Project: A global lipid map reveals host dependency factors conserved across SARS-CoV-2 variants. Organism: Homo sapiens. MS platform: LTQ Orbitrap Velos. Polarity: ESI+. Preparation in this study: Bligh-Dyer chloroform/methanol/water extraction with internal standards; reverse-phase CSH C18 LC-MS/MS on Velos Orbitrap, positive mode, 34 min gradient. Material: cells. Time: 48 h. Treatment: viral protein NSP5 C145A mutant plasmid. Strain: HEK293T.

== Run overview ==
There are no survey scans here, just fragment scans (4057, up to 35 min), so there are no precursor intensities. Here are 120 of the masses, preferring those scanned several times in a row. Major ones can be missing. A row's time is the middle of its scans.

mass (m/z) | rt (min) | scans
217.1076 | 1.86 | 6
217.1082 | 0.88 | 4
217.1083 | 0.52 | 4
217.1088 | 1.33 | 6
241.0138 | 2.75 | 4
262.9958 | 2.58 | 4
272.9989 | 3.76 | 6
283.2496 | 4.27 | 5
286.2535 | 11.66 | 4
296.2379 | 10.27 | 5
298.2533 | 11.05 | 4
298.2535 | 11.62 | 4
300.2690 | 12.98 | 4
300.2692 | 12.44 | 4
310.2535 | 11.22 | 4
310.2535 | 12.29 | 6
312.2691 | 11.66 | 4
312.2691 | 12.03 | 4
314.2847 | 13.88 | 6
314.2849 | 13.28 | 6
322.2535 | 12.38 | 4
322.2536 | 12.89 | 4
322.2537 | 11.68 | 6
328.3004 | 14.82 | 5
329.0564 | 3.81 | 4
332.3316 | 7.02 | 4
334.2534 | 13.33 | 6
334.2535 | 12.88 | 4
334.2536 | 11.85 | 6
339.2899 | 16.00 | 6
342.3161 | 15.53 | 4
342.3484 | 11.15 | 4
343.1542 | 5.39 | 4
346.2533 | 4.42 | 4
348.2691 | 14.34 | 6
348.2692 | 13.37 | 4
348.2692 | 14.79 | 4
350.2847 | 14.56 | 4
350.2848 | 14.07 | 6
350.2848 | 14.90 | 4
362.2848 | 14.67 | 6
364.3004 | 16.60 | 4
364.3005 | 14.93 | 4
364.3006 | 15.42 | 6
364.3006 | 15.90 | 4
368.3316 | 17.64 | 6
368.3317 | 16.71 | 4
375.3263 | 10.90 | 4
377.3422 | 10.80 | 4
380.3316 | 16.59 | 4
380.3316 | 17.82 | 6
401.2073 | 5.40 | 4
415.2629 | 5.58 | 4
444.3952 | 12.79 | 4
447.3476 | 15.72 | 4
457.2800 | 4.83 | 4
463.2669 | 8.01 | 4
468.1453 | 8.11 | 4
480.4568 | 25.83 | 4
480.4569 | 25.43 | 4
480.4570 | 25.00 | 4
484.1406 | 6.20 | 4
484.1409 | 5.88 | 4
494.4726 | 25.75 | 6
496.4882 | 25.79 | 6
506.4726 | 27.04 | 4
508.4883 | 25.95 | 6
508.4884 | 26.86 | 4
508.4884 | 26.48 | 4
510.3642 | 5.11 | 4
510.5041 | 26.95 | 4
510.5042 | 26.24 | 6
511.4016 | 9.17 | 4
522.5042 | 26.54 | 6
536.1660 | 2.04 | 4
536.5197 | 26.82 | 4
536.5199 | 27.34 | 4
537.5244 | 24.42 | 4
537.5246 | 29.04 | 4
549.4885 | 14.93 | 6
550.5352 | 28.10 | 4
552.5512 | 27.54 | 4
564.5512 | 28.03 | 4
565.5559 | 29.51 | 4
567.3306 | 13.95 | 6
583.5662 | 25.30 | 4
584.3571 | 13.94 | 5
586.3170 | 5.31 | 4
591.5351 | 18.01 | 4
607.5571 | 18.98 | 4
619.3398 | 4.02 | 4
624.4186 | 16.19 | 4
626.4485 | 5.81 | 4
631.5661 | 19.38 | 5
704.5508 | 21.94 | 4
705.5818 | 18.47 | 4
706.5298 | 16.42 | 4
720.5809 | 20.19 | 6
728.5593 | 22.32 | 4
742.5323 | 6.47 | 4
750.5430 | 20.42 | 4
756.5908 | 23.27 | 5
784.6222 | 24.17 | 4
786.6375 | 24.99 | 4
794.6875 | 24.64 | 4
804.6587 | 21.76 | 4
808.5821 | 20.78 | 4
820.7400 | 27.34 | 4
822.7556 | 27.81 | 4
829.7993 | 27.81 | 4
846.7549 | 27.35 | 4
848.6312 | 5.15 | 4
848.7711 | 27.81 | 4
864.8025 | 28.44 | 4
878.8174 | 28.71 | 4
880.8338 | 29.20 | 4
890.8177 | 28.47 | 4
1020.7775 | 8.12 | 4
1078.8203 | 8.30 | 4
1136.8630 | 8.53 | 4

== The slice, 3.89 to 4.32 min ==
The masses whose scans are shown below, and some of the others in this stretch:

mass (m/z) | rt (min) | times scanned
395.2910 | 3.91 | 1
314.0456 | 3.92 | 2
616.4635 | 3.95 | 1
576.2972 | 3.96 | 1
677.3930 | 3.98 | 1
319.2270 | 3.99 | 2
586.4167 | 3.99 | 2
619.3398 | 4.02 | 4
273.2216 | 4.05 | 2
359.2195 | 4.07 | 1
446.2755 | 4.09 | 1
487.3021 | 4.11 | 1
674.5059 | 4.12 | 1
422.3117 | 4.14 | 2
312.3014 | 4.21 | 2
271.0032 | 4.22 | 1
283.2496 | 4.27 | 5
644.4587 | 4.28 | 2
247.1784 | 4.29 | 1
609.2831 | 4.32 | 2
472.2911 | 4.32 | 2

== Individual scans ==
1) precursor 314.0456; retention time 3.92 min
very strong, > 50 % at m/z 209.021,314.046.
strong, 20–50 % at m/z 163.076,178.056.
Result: Tentative formulas, best first: C11H12N3O6S+, score 0.14; C14H13NNaO4S+, score 0.08.

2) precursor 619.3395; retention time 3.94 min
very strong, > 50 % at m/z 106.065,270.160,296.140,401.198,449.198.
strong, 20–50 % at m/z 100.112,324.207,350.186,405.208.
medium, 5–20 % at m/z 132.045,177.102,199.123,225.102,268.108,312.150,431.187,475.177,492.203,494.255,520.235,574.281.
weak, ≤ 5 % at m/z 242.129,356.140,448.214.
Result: Ion C37H43N6O3+, likely [M+H]+ of C37H42N6O3; structure open. Estimated probability 0.78.
Peak assignments:
- 100.112 C6H14N+
- 106.065 C7H8N+
- 132.045 C8H6NO+
- 177.102 C10H13N2O+
- 199.123 C13H15N2+
- 225.102 C14H13N2O+
- 268.108 C15H14N3O2+
- 270.160 C16H20N3O+
- 296.140 C17H18N3O2+
- 312.150 C21H18N3+
- 324.207 C20H26N3O+
- 350.186 C21H24N3O2+
- 356.140 C22H18N3O2+
- 401.198 C24H25N4O2+
- 405.208 C27H25N4+
- 431.187 C28H23N4O+
- 449.198 C28H25N4O2+
- 475.177 C29H23N4O3+
- 492.203 C29H26N5O3+
- 494.255 C30H32N5O2+
- 520.235 C31H30N5O3+ (loss of C6H13N)
- 574.281 C35H36N5O3+ (loss of C2H7N)
Possible structures for C37H42N6O3 [M+H]+ (probability):
- CCNC(=O)Nc1ccc(Cc2ccc(NC(=O)Nc3ccc(Cc4ccc(NC(=O)NC5CCCCC5)cc4)cc3)cc2)cc1 (in silico): 0.15
- none of these: 0.85

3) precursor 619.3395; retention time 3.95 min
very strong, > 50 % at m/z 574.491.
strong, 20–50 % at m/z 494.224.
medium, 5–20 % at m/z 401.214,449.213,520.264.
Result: Tentative composition C37H43N6O3+. A better scan would help confirm this. Much of the strong signal is not assigned to this ion.

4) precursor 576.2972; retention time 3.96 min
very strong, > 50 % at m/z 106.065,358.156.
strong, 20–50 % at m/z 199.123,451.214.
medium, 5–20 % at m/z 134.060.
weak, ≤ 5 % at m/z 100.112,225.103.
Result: Ion C35H38N5O3+, likely [M+H]+ of C35H37N5O3; structure open. Estimated probability 0.71. Class: Benzene and substituted derivatives.
Peak assignments:
- 100.112 C6H14N+
- 106.065 C7H8N+
- 134.060 C8H8NO+
- 199.123 C13H15N2+
- 358.156 C22H20N3O2+
- 451.214 C28H27N4O2+

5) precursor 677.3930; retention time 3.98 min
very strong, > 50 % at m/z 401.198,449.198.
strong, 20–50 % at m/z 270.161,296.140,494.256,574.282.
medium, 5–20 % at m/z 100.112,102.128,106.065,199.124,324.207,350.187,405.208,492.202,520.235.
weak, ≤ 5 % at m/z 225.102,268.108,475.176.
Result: By mass alone: 106.065 C7H8N+, 102.128 C6H16N+, 100.112 C6H14N+.

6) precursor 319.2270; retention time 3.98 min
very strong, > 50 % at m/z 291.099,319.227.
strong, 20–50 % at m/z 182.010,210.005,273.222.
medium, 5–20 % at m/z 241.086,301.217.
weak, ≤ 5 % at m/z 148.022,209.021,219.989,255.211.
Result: Ion C20H31O3+, likely [M+H]+ of C20H30O3; structure open.

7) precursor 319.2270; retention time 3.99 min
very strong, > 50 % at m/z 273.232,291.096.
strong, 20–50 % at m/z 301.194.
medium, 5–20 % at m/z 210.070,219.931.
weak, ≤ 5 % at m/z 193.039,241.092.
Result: Tentative composition C20H31O3+. A better scan would help confirm this. Much of the strong signal is not assigned to this ion.

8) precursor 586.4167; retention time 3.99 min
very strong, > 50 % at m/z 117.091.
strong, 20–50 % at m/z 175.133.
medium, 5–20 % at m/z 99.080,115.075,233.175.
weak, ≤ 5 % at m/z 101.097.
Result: Tentative formulas, best first: C28H60NO11+, score 0.75. If right, neutral C28H56O11, [M+NH4]+. If C28H60NO11+: fragments: 233.175 C12H25O4+, 175.133 C9H19O3+, 117.091 C6H13O2+, 115.075 C6H11O2+, 99.080 C6H11O+.

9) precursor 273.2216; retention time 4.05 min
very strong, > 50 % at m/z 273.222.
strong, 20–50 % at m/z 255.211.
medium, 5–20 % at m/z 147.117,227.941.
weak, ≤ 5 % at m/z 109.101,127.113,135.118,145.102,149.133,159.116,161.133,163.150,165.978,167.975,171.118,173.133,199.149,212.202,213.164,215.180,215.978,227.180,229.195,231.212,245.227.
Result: The ion is C19H29O+. Estimated probability 1.00.
Peak assignments:
- 109.101 C8H13+
- 145.102 C11H13+
- 147.117 C11H15+
- 149.133 C11H17+
- 159.116 C12H15+
- 161.133 C12H17+
- 171.118 C13H15+
- 173.133 C13H17+
- 199.149 C15H19+ (loss of C4H10O)
- 213.164 C16H21+ (loss of C3H8O)
- 229.195 C17H25+ (loss of C2H4O)
- 231.212 C17H27+ (loss of C2H2O)
- 245.227 C18H29+ (loss of CO)
- 255.211 C19H27+ (loss of H2O)
- 273.222 C19H29O+ (precursor)

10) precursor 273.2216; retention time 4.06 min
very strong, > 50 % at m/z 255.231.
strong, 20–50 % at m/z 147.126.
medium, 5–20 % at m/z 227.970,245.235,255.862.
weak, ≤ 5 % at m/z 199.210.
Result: The ion is C19H29O+. A better scan would help confirm this. Much of the strong signal is not assigned to this ion.

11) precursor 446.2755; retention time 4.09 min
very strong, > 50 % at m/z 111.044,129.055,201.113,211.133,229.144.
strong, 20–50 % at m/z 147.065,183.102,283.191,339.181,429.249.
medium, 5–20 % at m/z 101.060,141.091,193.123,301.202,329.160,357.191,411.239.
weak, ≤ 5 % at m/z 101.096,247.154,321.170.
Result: Ion C22H40NO8+, likely [M+NH4]+ of C22H36O8; structure open. Estimated probability 0.90.
Peak assignments:
- 101.060 C5H9O2+
- 111.044 C6H7O2+
- 129.055 C6H9O3+
- 141.091 C8H13O2+
- 147.065 C6H11O4+
- 183.102 C10H15O3+
- 193.123 C12H17O2+
- 201.113 C10H17O4+
- 211.133 C12H19O3+
- 229.144 C12H21O4+
- 283.191 C16H27O4+
- 301.202 C16H29O5+
- 329.160 C16H25O7+
- 357.191 C18H29O7+ (loss of C4H11NO)
- 411.239 C22H35O7+ (loss of H2O + NH3)
- 429.249 C22H37O8+ (loss of NH3)
Possible structures for C22H36O8 [M+NH4]+ (probability):
- O=C1CCCCC(=O)OCCCCOC(=O)CCCCC(=O)OCCCCCCO1 (in silico): 0.09
- CC1(C)COC(=O)CCCCC(=O)OCC(C)(C)COC(=O)CCCCC(=O)OC1: 0.04
- O=C1CCCCCCC(=O)OCCCCOC(=O)CCCCC(=O)OCCCCO1 (in silico): 0.03
- none of these: 0.84

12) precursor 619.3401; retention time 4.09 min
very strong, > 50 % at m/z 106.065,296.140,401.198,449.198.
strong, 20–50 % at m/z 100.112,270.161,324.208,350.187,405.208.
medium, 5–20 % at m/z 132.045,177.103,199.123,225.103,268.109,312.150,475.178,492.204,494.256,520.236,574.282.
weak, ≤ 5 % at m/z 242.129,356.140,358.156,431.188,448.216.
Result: Ion C37H43N6O3+, likely [M+H]+ of C37H42N6O3; structure open. Estimated probability 0.78.
Peak assignments:
- 100.112 C6H14N+
- 106.065 C7H8N+
- 132.045 C8H6NO+
- 177.103 C10H13N2O+
- 199.123 C13H15N2+
- 225.103 C14H13N2O+
- 268.109 C15H14N3O2+
- 270.161 C16H20N3O+
- 296.140 C17H18N3O2+
- 312.150 C21H18N3+
- 324.208 C20H26N3O+
- 350.187 C21H24N3O2+
- 356.140 C22H18N3O2+
- 401.198 C24H25N4O2+
- 405.208 C27H25N4+
- 431.188 C28H23N4O+
- 449.198 C28H25N4O2+
- 475.178 C29H23N4O3+
- 492.204 C29H26N5O3+
- 494.256 C30H32N5O2+
- 520.236 C31H30N5O3+ (loss of C6H13N)
- 574.282 C35H36N5O3+ (loss of C2H7N)
Possible structures for C37H42N6O3 [M+H]+ (probability):
- CCNC(=O)Nc1ccc(Cc2ccc(NC(=O)Nc3ccc(Cc4ccc(NC(=O)NC5CCCCC5)cc4)cc3)cc2)cc1 (in silico): 0.15
- none of these: 0.85

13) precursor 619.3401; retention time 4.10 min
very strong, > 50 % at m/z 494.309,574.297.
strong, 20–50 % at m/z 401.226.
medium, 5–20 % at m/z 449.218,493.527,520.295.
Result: Ion C37H43N6O3+, likely [M+H]+ of C37H42N6O3; structure open. A better scan would help confirm this. Estimated probability 0.73.
Peak assignments:
- 401.226 C31H29+
- 574.297 C36H38N4O3+•
Possible structures for C37H42N6O3 [M+H]+ (probability):
- CCNC(=O)Nc1ccc(Cc2ccc(NC(=O)Nc3ccc(Cc4ccc(NC(=O)NC5CCCCC5)cc4)cc3)cc2)cc1 (in silico): 0.11
- none of these: 0.89

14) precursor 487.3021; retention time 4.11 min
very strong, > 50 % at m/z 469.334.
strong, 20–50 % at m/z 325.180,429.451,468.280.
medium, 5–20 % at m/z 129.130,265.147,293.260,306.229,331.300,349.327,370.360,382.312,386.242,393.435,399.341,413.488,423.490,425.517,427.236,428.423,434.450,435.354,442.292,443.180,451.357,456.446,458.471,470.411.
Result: Tentative composition C24H43N2O8+. This ion alone may not settle the call. Much of the strong signal is not assigned to this ion.

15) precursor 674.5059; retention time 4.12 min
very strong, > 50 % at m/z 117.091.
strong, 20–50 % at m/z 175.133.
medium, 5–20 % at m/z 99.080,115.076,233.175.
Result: Likely PPG (11), CC(O)COC(C)COC(C)COC(C)COC(C)COC(C)COC(C)COC(C)COC(C)COC(C)COC(C)CO (C33H68O12, [M+NH4]+). Estimated probability 0.71. Class: Organooxygen compounds.
Peak assignments:
- 99.080 C6H11O+
- 115.076 C6H11O2+
- 117.091 C6H13O2+
- 175.133 C9H19O3+
- 233.175 C12H25O4+
Possible structures for C33H68O12 [M+NH4]+ (probability):
- PPG (11), CC(O)COC(C)COC(C)COC(C)COC(C)COC(C)COC(C)COC(C)COC(C)COC(C)COC(C)CO: 0.71
- none of these: 0.29

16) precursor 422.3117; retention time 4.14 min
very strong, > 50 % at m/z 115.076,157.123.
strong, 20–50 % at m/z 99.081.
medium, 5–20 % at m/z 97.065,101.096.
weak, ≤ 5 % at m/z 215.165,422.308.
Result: Ion C21H44NO7+, likely [M+NH4]+ of C21H40O7; structure open. Estimated probability 0.87.
Peak assignments:
- 97.065 C6H9O+
- 99.081 C6H11O+
- 101.096 C6H13O+
- 115.076 C6H11O2+
- 157.123 C9H17O2+
- 215.165 C12H23O3+
- 422.308 C21H44NO7+ (precursor)

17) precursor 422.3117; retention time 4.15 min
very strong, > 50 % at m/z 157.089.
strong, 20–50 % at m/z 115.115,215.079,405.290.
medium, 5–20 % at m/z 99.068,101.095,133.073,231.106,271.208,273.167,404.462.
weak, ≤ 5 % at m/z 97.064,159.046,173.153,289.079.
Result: The ion is C21H44NO7+. A better scan would help confirm this.

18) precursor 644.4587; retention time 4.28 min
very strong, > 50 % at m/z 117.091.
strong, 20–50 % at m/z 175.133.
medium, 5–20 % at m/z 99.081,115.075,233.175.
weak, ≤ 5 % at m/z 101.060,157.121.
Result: Tentative formulas, best first: C31H66NO12+, score 0.83. If right, neutral C31H62O12, [M+NH4]+. If C31H66NO12+: fragment formulas: 233.175 C12H25O4+, 175.133 C9H19O3+, 117.091 C6H13O2+, 115.075 C6H11O2+, 101.060 C5H9O2+, 99.081 C6H11O+.

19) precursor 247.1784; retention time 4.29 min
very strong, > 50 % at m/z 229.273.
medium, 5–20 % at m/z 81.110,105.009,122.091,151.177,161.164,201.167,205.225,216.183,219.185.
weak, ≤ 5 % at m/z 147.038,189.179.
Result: Tentative composition C13H24N2NaO+. This ion alone may not settle the call. Much of the strong signal is not assigned to this ion.

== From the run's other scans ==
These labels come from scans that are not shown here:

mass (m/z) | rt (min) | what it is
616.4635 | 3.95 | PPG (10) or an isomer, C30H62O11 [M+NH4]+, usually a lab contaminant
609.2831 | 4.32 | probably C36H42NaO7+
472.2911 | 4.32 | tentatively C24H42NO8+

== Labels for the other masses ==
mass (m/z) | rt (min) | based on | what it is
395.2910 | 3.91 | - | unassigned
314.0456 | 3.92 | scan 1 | unassigned
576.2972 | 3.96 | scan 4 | probably C35H37N5O3 [M+H]+
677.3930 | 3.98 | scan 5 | unassigned
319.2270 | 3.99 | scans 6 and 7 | probably C20H30O3 [M+H]+
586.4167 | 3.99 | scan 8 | unassigned
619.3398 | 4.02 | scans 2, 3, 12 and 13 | probably C37H42N6O3 [M+H]+
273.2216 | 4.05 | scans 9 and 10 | C19H29O+
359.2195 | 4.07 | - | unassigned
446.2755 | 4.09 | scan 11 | probably C22H36O8 [M+NH4]+
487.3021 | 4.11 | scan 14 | tentatively C24H43N2O8+ (the spectrum may be mixed)
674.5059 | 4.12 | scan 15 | likely PPG (11), C33H68O12 [M+NH4]+, usually a lab contaminant
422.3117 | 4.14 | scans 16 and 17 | probably C21H40O7 [M+NH4]+
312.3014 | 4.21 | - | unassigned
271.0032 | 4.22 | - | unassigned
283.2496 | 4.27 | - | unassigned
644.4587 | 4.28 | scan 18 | unassigned
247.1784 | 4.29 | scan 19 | tentatively C13H24N2NaO+ (the spectrum may be mixed)